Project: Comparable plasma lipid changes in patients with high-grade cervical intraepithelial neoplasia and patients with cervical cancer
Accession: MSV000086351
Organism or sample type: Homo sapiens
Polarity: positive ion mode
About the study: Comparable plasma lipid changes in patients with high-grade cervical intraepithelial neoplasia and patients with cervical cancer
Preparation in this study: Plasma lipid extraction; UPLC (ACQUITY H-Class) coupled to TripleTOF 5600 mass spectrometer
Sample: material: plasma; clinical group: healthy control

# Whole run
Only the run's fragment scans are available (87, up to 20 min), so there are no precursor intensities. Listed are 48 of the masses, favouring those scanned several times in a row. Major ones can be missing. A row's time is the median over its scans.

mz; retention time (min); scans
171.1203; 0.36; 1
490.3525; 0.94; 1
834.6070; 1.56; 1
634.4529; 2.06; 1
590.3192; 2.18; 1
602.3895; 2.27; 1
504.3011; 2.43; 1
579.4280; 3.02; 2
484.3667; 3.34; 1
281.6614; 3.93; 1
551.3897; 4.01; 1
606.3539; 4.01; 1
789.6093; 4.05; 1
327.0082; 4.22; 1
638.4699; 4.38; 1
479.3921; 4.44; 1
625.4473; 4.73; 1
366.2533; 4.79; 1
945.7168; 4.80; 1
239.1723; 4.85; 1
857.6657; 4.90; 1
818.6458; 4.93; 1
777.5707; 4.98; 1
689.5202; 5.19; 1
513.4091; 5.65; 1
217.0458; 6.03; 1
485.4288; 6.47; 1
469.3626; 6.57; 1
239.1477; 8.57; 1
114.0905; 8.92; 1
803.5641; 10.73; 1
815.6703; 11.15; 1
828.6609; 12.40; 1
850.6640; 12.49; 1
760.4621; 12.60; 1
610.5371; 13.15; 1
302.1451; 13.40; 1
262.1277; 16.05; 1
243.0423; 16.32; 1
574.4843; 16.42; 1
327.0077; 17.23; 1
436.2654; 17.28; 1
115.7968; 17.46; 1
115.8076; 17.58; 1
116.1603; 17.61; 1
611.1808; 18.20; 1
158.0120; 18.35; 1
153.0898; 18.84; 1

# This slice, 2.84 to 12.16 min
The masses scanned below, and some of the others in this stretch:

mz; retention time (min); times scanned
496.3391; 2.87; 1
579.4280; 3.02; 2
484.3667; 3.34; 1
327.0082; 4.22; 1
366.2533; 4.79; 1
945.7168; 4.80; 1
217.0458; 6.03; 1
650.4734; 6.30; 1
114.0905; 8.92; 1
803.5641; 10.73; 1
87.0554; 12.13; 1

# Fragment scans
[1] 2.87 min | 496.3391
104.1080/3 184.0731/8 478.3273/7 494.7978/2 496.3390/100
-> Ion formula probably C24H51NO7P+.

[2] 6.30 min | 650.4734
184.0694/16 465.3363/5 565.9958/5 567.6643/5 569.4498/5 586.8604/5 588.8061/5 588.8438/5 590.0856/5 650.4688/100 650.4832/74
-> Ion formula probably C34H69NO8P+.

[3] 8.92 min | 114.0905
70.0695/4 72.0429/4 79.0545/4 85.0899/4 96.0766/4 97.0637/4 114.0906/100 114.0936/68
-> Ion C6H12NO+, likely [M+H]+ of C6H11NO; structure open. Estimated probability 0.93.
Annotated peaks: 114.0906 C6H12NO+ (precursor); 97.0637 C6H9O+ (loss of NH3); 79.0545 C6H7+ (loss of H2O + NH3); 72.0429 C3H6NO+ (loss of C3H6)
Candidates for C6H11NO [M+H]+, with the chance of each: Caprolactam, OC1=NCCCCC1: 0.30; not listed: 0.70

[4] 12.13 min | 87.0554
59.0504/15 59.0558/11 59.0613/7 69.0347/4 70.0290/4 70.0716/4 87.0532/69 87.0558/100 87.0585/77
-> Ion formula probably C3H7N2O+. This spectrum alone may not be enough to confirm it.

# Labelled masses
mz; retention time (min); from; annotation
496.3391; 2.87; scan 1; tentatively C24H51NO7P+
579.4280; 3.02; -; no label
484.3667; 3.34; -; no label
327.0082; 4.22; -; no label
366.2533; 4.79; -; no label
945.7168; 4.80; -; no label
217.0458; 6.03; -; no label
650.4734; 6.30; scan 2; tentatively C34H69NO8P+
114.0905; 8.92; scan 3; probably C6H11NO [M+H]+
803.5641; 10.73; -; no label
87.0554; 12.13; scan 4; tentatively C3H7N2O+